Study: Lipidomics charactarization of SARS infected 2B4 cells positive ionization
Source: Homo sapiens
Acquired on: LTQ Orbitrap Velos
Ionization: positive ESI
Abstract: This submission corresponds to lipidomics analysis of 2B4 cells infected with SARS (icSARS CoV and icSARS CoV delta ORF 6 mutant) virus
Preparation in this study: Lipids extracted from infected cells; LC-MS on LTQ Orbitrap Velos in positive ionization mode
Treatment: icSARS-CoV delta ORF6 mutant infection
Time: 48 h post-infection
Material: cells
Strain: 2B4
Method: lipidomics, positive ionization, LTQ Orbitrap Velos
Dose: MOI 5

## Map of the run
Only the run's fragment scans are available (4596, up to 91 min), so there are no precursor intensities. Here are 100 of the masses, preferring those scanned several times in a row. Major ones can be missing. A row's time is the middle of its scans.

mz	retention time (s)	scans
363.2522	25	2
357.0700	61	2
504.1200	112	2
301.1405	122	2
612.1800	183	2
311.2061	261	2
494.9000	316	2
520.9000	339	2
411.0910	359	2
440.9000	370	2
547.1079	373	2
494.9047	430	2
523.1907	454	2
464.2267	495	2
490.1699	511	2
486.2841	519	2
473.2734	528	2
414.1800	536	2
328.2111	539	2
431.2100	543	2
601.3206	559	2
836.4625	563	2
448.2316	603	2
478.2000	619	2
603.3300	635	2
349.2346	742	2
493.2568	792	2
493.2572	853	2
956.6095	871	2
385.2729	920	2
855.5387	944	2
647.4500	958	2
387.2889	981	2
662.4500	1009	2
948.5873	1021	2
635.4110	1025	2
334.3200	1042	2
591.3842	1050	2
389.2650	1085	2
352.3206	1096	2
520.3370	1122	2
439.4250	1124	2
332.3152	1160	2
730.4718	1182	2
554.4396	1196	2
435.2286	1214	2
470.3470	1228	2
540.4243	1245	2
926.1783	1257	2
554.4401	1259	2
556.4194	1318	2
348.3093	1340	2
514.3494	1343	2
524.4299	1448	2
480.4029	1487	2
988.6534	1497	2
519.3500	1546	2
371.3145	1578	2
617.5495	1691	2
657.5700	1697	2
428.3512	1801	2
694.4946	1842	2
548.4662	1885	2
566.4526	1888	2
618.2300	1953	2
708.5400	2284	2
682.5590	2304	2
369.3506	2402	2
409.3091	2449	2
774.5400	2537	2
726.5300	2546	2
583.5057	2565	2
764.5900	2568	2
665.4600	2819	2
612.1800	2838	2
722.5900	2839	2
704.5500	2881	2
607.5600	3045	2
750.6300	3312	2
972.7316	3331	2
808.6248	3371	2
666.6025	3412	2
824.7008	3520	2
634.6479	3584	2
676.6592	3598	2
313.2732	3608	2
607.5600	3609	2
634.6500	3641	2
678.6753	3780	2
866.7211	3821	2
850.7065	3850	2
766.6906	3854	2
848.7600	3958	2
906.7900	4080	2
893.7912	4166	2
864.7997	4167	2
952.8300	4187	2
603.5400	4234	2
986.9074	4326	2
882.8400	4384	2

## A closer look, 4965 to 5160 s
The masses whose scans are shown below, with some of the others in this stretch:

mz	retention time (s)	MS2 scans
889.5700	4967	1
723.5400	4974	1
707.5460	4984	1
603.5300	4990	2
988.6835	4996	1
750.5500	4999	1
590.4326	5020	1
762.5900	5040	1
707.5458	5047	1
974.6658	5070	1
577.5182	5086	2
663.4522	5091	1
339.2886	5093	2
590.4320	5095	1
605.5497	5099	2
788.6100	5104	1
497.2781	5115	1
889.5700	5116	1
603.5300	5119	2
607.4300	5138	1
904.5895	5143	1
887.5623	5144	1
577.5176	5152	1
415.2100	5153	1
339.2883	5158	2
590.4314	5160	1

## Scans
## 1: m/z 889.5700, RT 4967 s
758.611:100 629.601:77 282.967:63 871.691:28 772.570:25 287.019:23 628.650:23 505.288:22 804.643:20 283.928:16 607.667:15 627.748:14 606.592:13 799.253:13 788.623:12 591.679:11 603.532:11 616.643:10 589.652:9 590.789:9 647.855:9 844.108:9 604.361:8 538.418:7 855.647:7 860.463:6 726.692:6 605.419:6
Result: Best ion formula, uncertain: C47H84O13P+. The selected precursor is its M+2 isotope peak.

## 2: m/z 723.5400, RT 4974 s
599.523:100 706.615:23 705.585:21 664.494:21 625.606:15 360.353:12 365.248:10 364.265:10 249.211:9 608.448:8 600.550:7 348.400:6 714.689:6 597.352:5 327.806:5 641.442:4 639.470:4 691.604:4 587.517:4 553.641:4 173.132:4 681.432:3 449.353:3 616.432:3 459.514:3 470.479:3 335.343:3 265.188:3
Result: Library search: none. Ranked ion formulas (unconfirmed): C39H77N2NaO6P+ 0.09.

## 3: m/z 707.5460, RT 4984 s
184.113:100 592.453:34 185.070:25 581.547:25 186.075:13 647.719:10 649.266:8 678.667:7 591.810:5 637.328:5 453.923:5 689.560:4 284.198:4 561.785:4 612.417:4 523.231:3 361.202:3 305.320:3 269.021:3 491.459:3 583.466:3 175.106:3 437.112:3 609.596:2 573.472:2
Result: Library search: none. Ranked ion formulas (unconfirmed): C41H76N2O5P+ 0.15.

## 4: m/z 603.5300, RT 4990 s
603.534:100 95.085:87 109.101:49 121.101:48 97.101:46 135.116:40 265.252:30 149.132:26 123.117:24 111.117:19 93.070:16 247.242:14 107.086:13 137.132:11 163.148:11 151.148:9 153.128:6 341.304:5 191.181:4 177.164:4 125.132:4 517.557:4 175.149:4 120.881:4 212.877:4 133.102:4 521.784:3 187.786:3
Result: Ion C39H71O4+, likely [M+H-H2O]+ of C39H72O5; structure open. (p = 0.87). Likely class: Glycerolipids.
Assigned peaks:
- 93.070 C7H9+
- 95.085 C7H11+
- 97.101 C7H13+
- 107.086 C8H11+
- 109.101 C8H13+
- 111.117 C8H15+
- 121.101 C9H13+
- 123.117 C9H15+
- 125.132 C9H17+
- 133.102 C10H13+
- 135.116 C10H15+
- 137.132 C10H17+
- 149.132 C11H17+
- 151.148 C11H19+
- 153.128 C10H17O+
- 163.148 C12H19+
- 175.149 C13H19+
- 177.164 C13H21+
- 247.242 C18H31+
- 265.252 C18H33O+
- 341.304 C21H41O3+
- 603.534 C39H71O4+ precursor

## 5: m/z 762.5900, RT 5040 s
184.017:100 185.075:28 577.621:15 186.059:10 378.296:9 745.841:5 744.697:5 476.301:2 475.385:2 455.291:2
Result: Best ion formula, uncertain: C44H81N3O5P+. This ion alone may not settle the call.

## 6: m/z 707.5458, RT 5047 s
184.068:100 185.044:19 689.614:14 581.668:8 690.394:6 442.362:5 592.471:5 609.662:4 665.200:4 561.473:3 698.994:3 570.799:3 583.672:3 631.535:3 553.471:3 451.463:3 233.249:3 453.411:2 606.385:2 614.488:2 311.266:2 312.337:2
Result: Best ion formula, uncertain: C41H76N2O5P+. Some main peaks are unassigned, so the spectrum may be mixed.

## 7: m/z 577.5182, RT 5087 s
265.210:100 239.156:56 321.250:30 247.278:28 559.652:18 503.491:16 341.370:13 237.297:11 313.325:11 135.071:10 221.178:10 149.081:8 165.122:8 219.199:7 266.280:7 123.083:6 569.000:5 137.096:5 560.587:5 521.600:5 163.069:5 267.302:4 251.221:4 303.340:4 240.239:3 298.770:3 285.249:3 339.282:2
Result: Best ion formula, uncertain: C37H69O4+. A better scan would help confirm this. Some main peaks are unassigned, so the spectrum may be mixed.

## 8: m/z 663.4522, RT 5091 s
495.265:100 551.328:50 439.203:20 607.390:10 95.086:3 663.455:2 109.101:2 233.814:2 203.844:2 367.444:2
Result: Likely Tris(2,4-di-tert-butylphenyl)phosphate, CC(C)(C)c1ccc(OP(=O)(Oc2ccc(C(C)(C)C)cc2C(C)(C)C)Oc2ccc(C(C)(C)C)cc2C(C)(C)C)c(C(C)(C)C)c1 or a close isomer (C42H63O4P, [M+H]+). (p = 0.74). Likely class: Organic phosphoric acids and derivatives.
Assigned peaks:
- 439.203 C26H32O4P+
- 495.265 C30H40O4P+
- 551.328 C34H48O4P+
- 607.390 C38H56O4P+ (loss of C4H8)
- 663.455 C42H64O4P+ precursor
Chance of each structure for C42H63O4P [M+H]+:
- Tris(2,4-di-tert-butylphenyl)phosphate, CC(C)(C)c1ccc(OP(=O)(Oc2ccc(C(C)(C)C)cc2C(C)(C)C)Oc2ccc(C(C)(C)C)cc2C(C)(C)C)c(C(C)(C)C)c1: 43%
- tris(3,5-ditert-butylphenyl) phosphate, CC(C)(C)c1cc(OP(=O)(Oc2cc(C(C)(C)C)cc(C(C)(C)C)c2)Oc2cc(C(C)(C)C)cc(C(C)(C)C)c2)cc(C(C)(C)C)c1: 4%
- none of these: 53%

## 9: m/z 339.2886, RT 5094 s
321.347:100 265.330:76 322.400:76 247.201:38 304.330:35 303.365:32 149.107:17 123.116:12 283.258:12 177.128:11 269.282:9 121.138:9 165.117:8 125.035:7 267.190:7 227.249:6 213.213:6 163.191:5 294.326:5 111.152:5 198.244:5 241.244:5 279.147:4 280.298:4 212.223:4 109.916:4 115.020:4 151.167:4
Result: Best ion formula, uncertain: C21H39O3+. Some main peaks are unassigned, so the spectrum may be mixed.

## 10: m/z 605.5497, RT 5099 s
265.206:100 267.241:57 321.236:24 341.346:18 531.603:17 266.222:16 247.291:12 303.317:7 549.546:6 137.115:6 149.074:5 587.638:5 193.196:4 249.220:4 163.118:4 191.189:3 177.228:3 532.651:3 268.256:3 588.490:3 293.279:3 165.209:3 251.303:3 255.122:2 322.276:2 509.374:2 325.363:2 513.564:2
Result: The ion is C39H73O4+. A better scan would help confirm this. Some main peaks are unassigned, so the spectrum may be mixed.

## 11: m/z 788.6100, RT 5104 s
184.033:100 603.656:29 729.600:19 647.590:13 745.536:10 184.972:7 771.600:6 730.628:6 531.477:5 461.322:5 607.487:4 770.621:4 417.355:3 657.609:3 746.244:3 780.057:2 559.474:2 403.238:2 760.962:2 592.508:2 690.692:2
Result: Best ion formula, uncertain: C44H87NO8P+. A better scan would help confirm this.

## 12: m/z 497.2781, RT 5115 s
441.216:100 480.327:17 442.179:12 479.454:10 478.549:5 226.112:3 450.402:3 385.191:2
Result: Tentatively bis(2,4-ditert-butylphenyl) hydrogen phosphate, CC(C)(C)c1ccc(OP(=O)(O)Oc2ccc(C(C)(C)C)cc2C(C)(C)C)c(C(C)(C)C)c1 (C28H43O4P, [M+Na]+). (p = 0.54). Likely class: Organic phosphoric acids and derivatives. This ion alone may not settle the call.
Assigned peaks:
- 441.216 C24H35NaO4P+ (loss of C4H8)

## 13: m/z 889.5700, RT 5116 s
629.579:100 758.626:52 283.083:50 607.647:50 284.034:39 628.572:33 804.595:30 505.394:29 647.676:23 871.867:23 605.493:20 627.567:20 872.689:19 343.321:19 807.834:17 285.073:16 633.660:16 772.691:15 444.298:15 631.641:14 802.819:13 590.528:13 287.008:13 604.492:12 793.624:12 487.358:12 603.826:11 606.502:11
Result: Best ion formula, uncertain: C47H84O13P+. The selected precursor is its M+2 isotope peak.

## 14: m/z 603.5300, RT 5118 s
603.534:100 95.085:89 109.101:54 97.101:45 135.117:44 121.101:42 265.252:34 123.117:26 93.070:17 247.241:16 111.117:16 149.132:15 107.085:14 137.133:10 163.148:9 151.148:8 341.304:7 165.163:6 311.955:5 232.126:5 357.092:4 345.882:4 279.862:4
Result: Ion C39H71O4+, likely [M+H-H2O]+ of C39H72O5; structure open. (p = 0.86). Likely class: Glycerolipids.
Assigned peaks:
- 93.070 C7H9+
- 95.085 C7H11+
- 97.101 C7H13+
- 107.085 C8H11+
- 109.101 C8H13+
- 111.117 C8H15+
- 121.101 C9H13+
- 123.117 C9H15+
- 135.117 C10H15+
- 137.133 C10H17+
- 149.132 C11H17+
- 151.148 C11H19+
- 163.148 C12H19+
- 165.163 C12H21+
- 247.241 C18H31+
- 265.252 C18H33O+
- 341.304 C21H41O3+
- 603.534 C39H71O4+ precursor

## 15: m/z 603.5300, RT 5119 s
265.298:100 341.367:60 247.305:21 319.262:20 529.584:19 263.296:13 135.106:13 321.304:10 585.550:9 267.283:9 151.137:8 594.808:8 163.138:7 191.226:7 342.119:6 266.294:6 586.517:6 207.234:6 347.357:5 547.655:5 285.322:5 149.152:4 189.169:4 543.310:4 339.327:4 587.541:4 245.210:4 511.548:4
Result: The ion is C39H71O4+. A better scan would help confirm this. Some main peaks are unassigned, so the spectrum may be mixed.

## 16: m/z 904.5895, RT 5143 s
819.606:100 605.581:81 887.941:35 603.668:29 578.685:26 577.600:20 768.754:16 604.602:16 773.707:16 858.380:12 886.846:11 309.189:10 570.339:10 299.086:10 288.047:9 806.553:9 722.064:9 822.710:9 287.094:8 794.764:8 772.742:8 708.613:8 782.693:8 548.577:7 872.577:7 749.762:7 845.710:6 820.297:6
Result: Best ion formula, uncertain: C47H87NO13P+. A better scan would help confirm this.

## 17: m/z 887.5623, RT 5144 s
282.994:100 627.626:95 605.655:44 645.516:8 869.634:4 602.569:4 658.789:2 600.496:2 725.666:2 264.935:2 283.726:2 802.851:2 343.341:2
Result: Best ion formula, uncertain: C47H84O13P+. A better scan would help confirm this. Some main peaks are unassigned, so the spectrum may be mixed.

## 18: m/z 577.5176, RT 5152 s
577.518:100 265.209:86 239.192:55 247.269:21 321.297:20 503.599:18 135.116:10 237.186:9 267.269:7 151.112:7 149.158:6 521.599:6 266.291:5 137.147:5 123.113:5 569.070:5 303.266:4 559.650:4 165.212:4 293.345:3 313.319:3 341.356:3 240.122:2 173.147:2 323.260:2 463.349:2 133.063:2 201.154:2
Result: Best ion formula, uncertain: C37H69O4+. A better scan would help confirm this. Some main peaks are unassigned, so the spectrum may be mixed.

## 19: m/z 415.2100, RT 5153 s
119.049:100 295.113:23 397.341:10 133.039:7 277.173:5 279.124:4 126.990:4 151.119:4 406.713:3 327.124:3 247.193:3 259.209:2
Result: Best ion formula, uncertain: C24H31O6+. (p = 0.61).
Assigned peaks:
- 119.049 C8H7O+

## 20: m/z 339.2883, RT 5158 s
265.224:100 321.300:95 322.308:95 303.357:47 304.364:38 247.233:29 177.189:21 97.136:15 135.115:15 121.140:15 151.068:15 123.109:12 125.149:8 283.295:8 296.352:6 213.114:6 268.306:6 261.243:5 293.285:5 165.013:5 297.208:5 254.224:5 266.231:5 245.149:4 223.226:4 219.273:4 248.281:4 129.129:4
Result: The ion is C21H39O3+. A better scan would help confirm this. Some main peaks are unassigned, so the spectrum may be mixed.

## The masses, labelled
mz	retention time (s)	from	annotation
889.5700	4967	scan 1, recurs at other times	perhaps an isotope peak of C47H84O13P+ (perhaps background, or a peak's tail)
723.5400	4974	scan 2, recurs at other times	unassigned (perhaps background, or a peak's tail)
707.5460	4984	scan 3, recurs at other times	unassigned (perhaps background, or a peak's tail)
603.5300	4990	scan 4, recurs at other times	probably C39H72O5 [M+H-H2O]+ (perhaps background, or a peak's tail)
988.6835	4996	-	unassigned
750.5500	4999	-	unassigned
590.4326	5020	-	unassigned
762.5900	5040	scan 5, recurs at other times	tentatively C44H81N3O5P+ (perhaps background, or a peak's tail)
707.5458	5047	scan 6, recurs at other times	tentatively C41H76N2O5P+ (the spectrum may be mixed) (perhaps background, or a peak's tail)
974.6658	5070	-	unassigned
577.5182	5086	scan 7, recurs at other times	tentatively C37H69O4+ (the spectrum may be mixed) (perhaps background, or a peak's tail)
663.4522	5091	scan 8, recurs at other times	likely Tris(2,4-di-tert-butylphenyl)phosphate or an isomer, C42H63O4P [M+H]+, usually a lab contaminant (perhaps background, or a peak's tail)
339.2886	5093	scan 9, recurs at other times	tentatively C21H39O3+ (the spectrum may be mixed) (perhaps background, or a peak's tail)
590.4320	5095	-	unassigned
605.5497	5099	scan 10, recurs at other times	probably C39H73O4+ (the spectrum may be mixed) (perhaps background, or a peak's tail)
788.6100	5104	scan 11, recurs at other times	tentatively C44H87NO8P+ (perhaps background, or a peak's tail)
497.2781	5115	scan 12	tentatively bis(2,4-ditert-butylphenyl) hydrogen phosphate, C28H43O4P [M+Na]+, usually a lab contaminant
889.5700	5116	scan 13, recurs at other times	perhaps an isotope peak of C47H84O13P+ (perhaps background, or a peak's tail)
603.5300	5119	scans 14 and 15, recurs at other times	probably C39H72O5 [M+H-H2O]+ (perhaps background, or a peak's tail)
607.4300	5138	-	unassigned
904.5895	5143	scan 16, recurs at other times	tentatively C47H87NO13P+ (perhaps background, or a peak's tail)
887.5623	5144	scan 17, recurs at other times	tentatively C47H84O13P+ (the spectrum may be mixed) (perhaps background, or a peak's tail)
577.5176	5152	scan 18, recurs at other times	tentatively C37H69O4+ (the spectrum may be mixed) (perhaps background, or a peak's tail)
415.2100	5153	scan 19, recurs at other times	tentatively C24H31O6+ (perhaps background, or a peak's tail)
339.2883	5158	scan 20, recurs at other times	probably C21H39O3+ (the spectrum may be mixed) (perhaps background, or a peak's tail)
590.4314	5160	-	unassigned